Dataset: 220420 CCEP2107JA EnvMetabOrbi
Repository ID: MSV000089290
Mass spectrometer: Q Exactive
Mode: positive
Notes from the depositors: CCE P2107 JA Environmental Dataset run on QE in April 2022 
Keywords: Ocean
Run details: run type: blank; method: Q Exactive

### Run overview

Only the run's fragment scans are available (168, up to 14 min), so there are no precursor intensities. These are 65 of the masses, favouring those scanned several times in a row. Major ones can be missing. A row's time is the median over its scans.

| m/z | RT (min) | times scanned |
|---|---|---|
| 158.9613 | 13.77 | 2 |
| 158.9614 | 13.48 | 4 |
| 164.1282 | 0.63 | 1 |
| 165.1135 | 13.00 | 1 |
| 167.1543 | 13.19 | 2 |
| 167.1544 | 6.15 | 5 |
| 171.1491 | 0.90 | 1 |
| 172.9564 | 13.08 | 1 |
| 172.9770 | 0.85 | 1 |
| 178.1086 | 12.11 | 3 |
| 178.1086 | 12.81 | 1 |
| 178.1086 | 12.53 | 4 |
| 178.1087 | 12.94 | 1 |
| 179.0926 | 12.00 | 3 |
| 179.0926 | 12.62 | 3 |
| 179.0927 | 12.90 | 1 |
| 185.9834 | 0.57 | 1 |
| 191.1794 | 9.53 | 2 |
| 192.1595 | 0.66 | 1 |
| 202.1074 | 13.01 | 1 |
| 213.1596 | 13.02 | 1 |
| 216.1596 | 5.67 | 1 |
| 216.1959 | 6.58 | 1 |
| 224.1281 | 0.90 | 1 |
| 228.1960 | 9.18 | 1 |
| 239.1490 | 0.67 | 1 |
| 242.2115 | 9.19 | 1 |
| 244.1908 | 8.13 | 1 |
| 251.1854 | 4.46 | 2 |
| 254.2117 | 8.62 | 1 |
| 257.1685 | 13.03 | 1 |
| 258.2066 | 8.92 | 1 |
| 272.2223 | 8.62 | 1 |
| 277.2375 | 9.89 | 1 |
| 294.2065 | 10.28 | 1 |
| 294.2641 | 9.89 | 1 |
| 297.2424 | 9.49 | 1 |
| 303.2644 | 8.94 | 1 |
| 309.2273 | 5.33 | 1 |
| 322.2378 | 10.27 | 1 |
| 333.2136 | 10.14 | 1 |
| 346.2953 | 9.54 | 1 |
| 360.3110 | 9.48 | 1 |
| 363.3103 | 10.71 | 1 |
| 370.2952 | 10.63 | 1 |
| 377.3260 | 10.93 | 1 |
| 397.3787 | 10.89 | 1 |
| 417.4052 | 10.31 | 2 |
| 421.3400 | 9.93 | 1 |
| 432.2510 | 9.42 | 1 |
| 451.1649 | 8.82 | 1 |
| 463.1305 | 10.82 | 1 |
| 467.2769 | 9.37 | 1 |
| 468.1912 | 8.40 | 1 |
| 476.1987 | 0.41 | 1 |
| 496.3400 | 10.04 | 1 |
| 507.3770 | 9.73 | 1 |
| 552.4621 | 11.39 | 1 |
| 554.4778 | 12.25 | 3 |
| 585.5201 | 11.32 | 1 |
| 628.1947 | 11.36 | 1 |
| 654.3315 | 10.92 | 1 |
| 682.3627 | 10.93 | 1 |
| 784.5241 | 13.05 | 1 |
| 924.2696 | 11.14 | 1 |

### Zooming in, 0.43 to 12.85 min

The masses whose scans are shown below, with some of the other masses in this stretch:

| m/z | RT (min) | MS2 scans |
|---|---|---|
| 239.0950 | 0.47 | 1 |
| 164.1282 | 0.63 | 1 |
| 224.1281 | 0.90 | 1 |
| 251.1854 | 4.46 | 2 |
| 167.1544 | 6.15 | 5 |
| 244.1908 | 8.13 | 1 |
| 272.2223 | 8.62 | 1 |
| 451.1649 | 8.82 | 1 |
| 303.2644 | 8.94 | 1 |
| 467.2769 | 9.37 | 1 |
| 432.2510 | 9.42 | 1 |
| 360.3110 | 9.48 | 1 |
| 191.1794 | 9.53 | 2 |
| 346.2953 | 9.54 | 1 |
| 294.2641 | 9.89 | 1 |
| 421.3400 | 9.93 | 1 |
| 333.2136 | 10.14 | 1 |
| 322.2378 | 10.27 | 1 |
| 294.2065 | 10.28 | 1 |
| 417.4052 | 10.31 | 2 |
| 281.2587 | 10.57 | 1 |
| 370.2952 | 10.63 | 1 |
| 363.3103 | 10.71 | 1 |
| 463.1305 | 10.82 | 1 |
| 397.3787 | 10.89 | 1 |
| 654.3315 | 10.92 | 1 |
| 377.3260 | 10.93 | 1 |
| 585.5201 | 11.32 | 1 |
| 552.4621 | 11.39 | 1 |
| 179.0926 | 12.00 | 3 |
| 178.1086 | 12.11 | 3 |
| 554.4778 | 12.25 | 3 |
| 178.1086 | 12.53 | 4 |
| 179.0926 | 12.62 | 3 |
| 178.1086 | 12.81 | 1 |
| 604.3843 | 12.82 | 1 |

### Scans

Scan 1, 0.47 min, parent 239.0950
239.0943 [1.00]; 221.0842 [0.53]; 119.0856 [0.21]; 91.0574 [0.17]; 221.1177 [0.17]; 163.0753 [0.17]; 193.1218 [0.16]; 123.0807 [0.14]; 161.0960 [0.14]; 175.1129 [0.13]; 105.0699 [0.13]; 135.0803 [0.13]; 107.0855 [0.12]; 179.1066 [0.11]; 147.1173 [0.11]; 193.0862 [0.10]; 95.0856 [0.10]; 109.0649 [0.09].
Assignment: Mass differences fit H2O to 221.0842. Low-mass fragments fit 161.0960 C11H13O+, 147.1173 C11H15+, 135.0803 C9H11O+, 123.0807 C8H11O+, 119.0856 C9H11+, 109.0649 C7H9O+, 107.0855 C8H11+, 105.0699 C8H9+, 95.0856 C7H11+. Tentative formulas, best first: C9H19O5S+, score 0.19.

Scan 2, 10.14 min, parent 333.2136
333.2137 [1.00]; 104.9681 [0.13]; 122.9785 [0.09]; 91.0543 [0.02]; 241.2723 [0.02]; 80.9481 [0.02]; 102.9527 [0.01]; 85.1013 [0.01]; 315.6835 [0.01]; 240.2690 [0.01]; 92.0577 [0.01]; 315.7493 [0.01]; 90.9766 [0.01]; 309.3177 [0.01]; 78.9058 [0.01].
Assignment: Low-mass fragments fit 91.0543 C7H7+, 85.1013 C6H13+.

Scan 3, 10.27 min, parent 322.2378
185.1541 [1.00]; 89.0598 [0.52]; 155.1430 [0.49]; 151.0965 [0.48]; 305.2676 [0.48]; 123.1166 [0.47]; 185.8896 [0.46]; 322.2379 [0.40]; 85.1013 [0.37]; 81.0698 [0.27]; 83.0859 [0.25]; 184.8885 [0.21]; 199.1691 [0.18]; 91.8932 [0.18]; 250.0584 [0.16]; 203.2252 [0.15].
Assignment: Ion formula C19H32NO3+; adduct and structure open. Estimated probability 0.94.
Assigned peaks: m/z 322.2379 C19H32NO3+ (precursor) | m/z 199.1691 C12H23O2+ loss of C7H9NO | m/z 185.1541 C11H21O2+ loss of C8H11NO | m/z 155.1430 C10H19O+ loss of C9H13NO2 | m/z 123.1166 C9H15+ loss of C10H17NO3 | m/z 85.1013 C6H13+ | m/z 83.0859 C6H11+ | m/z 81.0698 C6H9+

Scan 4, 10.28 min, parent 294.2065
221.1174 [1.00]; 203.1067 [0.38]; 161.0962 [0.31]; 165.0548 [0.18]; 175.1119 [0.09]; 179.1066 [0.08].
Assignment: Ion formula C17H28NO3+; adduct and structure open. Estimated probability 1.00. Likely class: Benzene and substituted derivatives.
Assigned peaks: m/z 221.1174 C13H17O3+ loss of C4H11N | m/z 179.1066 C11H15O2+ loss of C6H13NO | m/z 175.1119 C12H15O+ loss of C5H13NO2 | m/z 165.0548 C9H9O3+ loss of C8H19N | m/z 161.0962 C11H13O+ loss of C6H15NO2

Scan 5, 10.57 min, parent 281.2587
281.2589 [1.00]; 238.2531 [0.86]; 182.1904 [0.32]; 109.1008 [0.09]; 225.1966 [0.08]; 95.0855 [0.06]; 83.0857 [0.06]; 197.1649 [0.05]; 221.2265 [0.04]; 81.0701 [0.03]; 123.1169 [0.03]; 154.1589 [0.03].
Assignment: Ion formula C17H33N2O+; adduct and structure open. Estimated probability 0.99.
Assigned peaks: m/z 281.2589 C17H33N2O+ (precursor) | m/z 238.2531 C16H32N+ loss of HNCO | m/z 225.1966 C13H25N2O+ loss of C4H8 | m/z 221.2265 C16H29+ loss of CH4N2O | m/z 197.1649 C11H21N2O+ loss of C6H12 | m/z 182.1904 C12H24N+ loss of C5H9NO | m/z 109.1008 C8H13+ loss of C9H20N2O | m/z 95.0855 C7H11+ loss of C10H22N2O | m/z 83.0857 C6H11+ loss of C11H22N2O

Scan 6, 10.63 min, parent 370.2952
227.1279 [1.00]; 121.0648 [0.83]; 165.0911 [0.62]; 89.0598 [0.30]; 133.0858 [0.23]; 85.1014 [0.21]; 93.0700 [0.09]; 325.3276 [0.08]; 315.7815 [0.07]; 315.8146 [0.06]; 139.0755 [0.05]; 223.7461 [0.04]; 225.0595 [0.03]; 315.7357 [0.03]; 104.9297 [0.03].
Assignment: Ion C21H40NO4+, likely [M+NH4]+ of C21H36O4; structure open. Estimated probability 0.98. Likely class: Phenol ethers.
Assigned peaks: m/z 227.1279 C12H19O4+ loss of C9H21N | m/z 165.0911 C10H13O2+ | m/z 139.0755 C8H11O2+ | m/z 121.0648 C8H9O+ | m/z 93.0700 C7H9+ | m/z 85.1014 C6H13+
Candidates for C21H36O4 [M+NH4]+, with the chance of each: CCCCCCC(C)(C)c1ccc(OCCOCCOCCO)cc1 (29%) | not listed (71%)

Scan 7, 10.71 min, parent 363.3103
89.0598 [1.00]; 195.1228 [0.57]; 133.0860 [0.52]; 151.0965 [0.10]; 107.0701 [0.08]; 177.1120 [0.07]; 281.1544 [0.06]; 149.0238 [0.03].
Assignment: Ion C20H43O5+, likely [M+H]+ of C20H42O5; structure open. Estimated probability 0.98. Likely class: Organooxygen compounds.
Assigned peaks: m/z 195.1228 C8H19O5+ loss of C12H24 | m/z 151.0965 C6H15O4+ | m/z 107.0701 C4H11O3+

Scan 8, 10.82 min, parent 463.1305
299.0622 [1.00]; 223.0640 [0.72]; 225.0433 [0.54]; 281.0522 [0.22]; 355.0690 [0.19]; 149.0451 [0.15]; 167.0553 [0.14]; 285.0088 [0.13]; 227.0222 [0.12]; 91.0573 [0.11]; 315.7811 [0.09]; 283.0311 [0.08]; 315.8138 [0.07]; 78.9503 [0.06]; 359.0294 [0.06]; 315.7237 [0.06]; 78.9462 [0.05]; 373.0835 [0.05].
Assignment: Level 2: C23H25F3N2O5S | [M+H-2H2O]+ | CC1CN(c2ccc(OC(F)(F)F)cc2)CC(C)N1S(=O)(=O)c1cccc2c1CC(C(=O)O)C2.
Assigned peaks: m/z 373.0835 C16H16F3N2O3S+ loss of C7H6 | m/z 359.0294 C17H9F2N2O3S+ loss of C6H13F | m/z 355.0690 C19H10F3N2O2+ | m/z 299.0622 C16H9F2N2O2+ loss of C7H13FOS | m/z 281.0522 C16H7F2N2O+ loss of C7H15FO2S | m/z 91.0573 C4H11S+

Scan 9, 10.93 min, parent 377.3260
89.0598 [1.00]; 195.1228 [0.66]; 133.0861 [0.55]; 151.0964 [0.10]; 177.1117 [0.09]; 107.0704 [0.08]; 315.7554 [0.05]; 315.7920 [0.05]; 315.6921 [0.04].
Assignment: Ion C21H45O5+, likely [M+H]+ of C21H44O5; structure open. Estimated probability 0.97. Likely class: Organooxygen compounds.
Assigned peaks: m/z 195.1228 C8H19O5+ loss of C13H26 | m/z 151.0964 C6H15O4+ | m/z 107.0704 C4H11O3+
Candidates for C21H44O5 [M+H]+, with the chance of each: 2-[2-[2-(2-tridecoxyethoxy)ethoxy]ethoxy]ethanol, CCCCCCCCCCCCCOCCOCCOCCOCCO (46%) | 2-[2-[2-[2-(11-methyldodecoxy)ethoxy]ethoxy]ethoxy]ethanol, CC(C)CCCCCCCCCCOCCOCCOCCOCCO (3%) | not listed (51%)

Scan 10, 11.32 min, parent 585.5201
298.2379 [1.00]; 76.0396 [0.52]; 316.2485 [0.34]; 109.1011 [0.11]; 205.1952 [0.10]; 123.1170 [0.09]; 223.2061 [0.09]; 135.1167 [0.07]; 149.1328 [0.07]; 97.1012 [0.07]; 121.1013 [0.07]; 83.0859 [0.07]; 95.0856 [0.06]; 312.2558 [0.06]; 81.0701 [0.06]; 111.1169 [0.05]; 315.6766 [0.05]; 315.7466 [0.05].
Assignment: Tentative formulas, best first: C34H69N2O5+, score 0.72. Assuming C34H69N2O5+: fragments: 316.2485 C17H34NO4+, 298.2379 C17H32NO3+, 223.2061 C15H27O+, 205.1952 C15H25+, 149.1328 C11H17+, 135.1167 C10H15+, 123.1170 C9H15+, 121.1013 C9H13+, 111.1169 C8H15+, 109.1011 C8H13+, 97.1012 C7H13+, 95.0856 C7H11+, 83.0859 C6H11+, 81.0701 C6H9+, 76.0396 C2H6NO2+.

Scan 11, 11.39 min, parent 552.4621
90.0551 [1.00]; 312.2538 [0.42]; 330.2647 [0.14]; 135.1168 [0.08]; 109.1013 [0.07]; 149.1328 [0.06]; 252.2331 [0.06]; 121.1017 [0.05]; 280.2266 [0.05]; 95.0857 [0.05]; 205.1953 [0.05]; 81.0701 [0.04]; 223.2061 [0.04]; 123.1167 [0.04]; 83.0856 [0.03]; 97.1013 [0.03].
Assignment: Ion formula C33H62NO5+; adduct and structure open. Estimated probability 0.99. Likely class: Carboxylic acids and derivatives.
Assigned peaks: m/z 330.2647 C18H36NO4+ | m/z 312.2538 C18H34NO3+ | m/z 280.2266 C17H30NO2+ | m/z 252.2331 C16H30NO+ | m/z 205.1953 C15H25+ | m/z 149.1328 C11H17+ | m/z 135.1168 C10H15+ | m/z 121.1017 C9H13+ | m/z 109.1013 C8H13+ | m/z 95.0857 C7H11+ | m/z 90.0551 C3H8NO2+

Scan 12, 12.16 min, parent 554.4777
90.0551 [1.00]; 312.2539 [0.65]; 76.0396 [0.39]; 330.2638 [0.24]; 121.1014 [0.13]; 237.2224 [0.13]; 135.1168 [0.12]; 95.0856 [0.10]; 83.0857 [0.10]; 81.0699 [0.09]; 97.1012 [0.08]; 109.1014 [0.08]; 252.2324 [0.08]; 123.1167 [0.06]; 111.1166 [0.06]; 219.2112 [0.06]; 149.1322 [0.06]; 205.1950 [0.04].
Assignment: Ion C33H64NO5+, likely [M+H]+ of C33H63NO5; structure open. Estimated probability 0.96.
Assigned peaks: m/z 330.2638 C18H36NO4+ | m/z 312.2539 C18H34NO3+ | m/z 252.2324 C16H30NO+ | m/z 237.2224 C16H29O+ | m/z 219.2112 C16H27+ | m/z 205.1950 C15H25+ | m/z 149.1322 C11H17+ | m/z 135.1168 C10H15+ | m/z 123.1167 C9H15+ | m/z 121.1014 C9H13+ | m/z 111.1166 C8H15+ | m/z 109.1014 C8H13+ | m/z 97.1012 C7H13+ | m/z 95.0856 C7H11+ | m/z 90.0551 C3H8NO2+ | m/z 83.0857 C6H11+ | m/z 81.0699 C6H9+ | m/z 76.0396 C2H6NO2+
Candidates for C33H63NO5 [M+H]+, with the chance of each: Topostin B-553, CCCCCCCCCCCCCC(CC(=O)NCC(=O)O)OC(=O)CCCCCCCCCCCC(C)C (10%) | CC(C)CCCCCCCCCCCC(=O)OC(CCCCCCCCCCC(C)C)CC(=O)NCC(=O)O (5%) | not listed (85%)

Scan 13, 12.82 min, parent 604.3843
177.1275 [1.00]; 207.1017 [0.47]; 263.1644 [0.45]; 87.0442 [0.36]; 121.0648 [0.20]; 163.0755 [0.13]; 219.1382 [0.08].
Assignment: Likely Cc1cc(CCC(=O)OCCOCCOCCOC(=O)CCc2cc(C)c(O)c(C(C)(C)C)c2)cc(C(C)(C)C)c1O (C34H50O8, [M+NH4]+). Estimated probability 0.85. Likely class: Benzene and substituted derivatives.
Assigned peaks: m/z 263.1644 C16H23O3+ | m/z 219.1382 C14H19O2+ | m/z 207.1017 C12H15O3+ | m/z 177.1275 C12H17O+ | m/z 163.0755 C10H11O2+ | m/z 121.0648 C8H9O+ | m/z 87.0442 C4H7O2+
Candidates for C34H50O8 [M+NH4]+, with the chance of each: Cc1cc(CCC(=O)OCCOCCOCCOC(=O)CCc2cc(C)c(O)c(C(C)(C)C)c2)cc(C(C)(C)C)c1O (85%) | not listed (15%)

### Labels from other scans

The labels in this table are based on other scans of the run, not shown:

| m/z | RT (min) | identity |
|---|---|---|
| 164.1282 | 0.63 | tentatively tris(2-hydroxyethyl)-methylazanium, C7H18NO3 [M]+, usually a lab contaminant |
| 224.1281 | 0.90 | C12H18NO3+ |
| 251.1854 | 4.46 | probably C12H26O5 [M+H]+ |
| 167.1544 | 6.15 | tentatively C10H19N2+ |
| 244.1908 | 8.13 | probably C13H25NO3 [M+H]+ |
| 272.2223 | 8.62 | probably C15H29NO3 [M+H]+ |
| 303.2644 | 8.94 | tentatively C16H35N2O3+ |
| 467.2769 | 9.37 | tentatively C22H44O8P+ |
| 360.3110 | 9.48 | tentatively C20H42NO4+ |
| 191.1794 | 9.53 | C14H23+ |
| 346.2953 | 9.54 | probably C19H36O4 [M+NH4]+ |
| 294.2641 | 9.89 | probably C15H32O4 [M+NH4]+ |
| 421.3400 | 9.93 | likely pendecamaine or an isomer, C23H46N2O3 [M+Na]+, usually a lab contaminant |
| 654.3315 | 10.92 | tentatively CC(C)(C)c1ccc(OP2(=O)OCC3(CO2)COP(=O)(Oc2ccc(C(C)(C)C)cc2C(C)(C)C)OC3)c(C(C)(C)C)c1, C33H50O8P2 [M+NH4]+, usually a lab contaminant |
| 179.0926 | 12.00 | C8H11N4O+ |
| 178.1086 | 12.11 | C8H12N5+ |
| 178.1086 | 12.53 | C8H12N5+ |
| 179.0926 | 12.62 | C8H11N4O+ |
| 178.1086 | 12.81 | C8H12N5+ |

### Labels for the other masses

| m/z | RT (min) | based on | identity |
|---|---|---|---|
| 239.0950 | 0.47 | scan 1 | unknown |
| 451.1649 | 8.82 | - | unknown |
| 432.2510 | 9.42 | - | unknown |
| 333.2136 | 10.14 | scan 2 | unknown |
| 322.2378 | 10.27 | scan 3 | C19H32NO3+ |
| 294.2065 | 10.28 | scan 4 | C17H28NO3+ |
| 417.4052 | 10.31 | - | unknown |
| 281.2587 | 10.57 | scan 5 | C17H33N2O+ |
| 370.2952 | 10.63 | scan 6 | probably C21H36O4 [M+NH4]+ |
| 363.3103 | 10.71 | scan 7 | probably C20H42O5 [M+H]+ |
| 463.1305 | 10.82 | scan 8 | putatively CC1CN(c2ccc(OC(F)(F)F)cc2)CC(C)N1S(=O)(=O)c1cccc2c1CC(C(=O)O)C2, C23H25F3N2O5S [M+H-2H2O]+ |
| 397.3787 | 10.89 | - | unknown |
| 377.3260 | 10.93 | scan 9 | probably C21H44O5 [M+H]+ |
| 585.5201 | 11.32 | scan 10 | unknown |
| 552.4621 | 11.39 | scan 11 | C33H62NO5+ |
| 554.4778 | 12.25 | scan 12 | probably C33H63NO5 [M+H]+ |
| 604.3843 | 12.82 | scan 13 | likely Cc1cc(CCC(=O)OCCOCCOCCOC(=O)CCc2cc(C)c(O)c(C(C)(C)C)c2)cc(C(C)(C)C)c1O, C34H50O8 [M+NH4]+, usually a lab contaminant |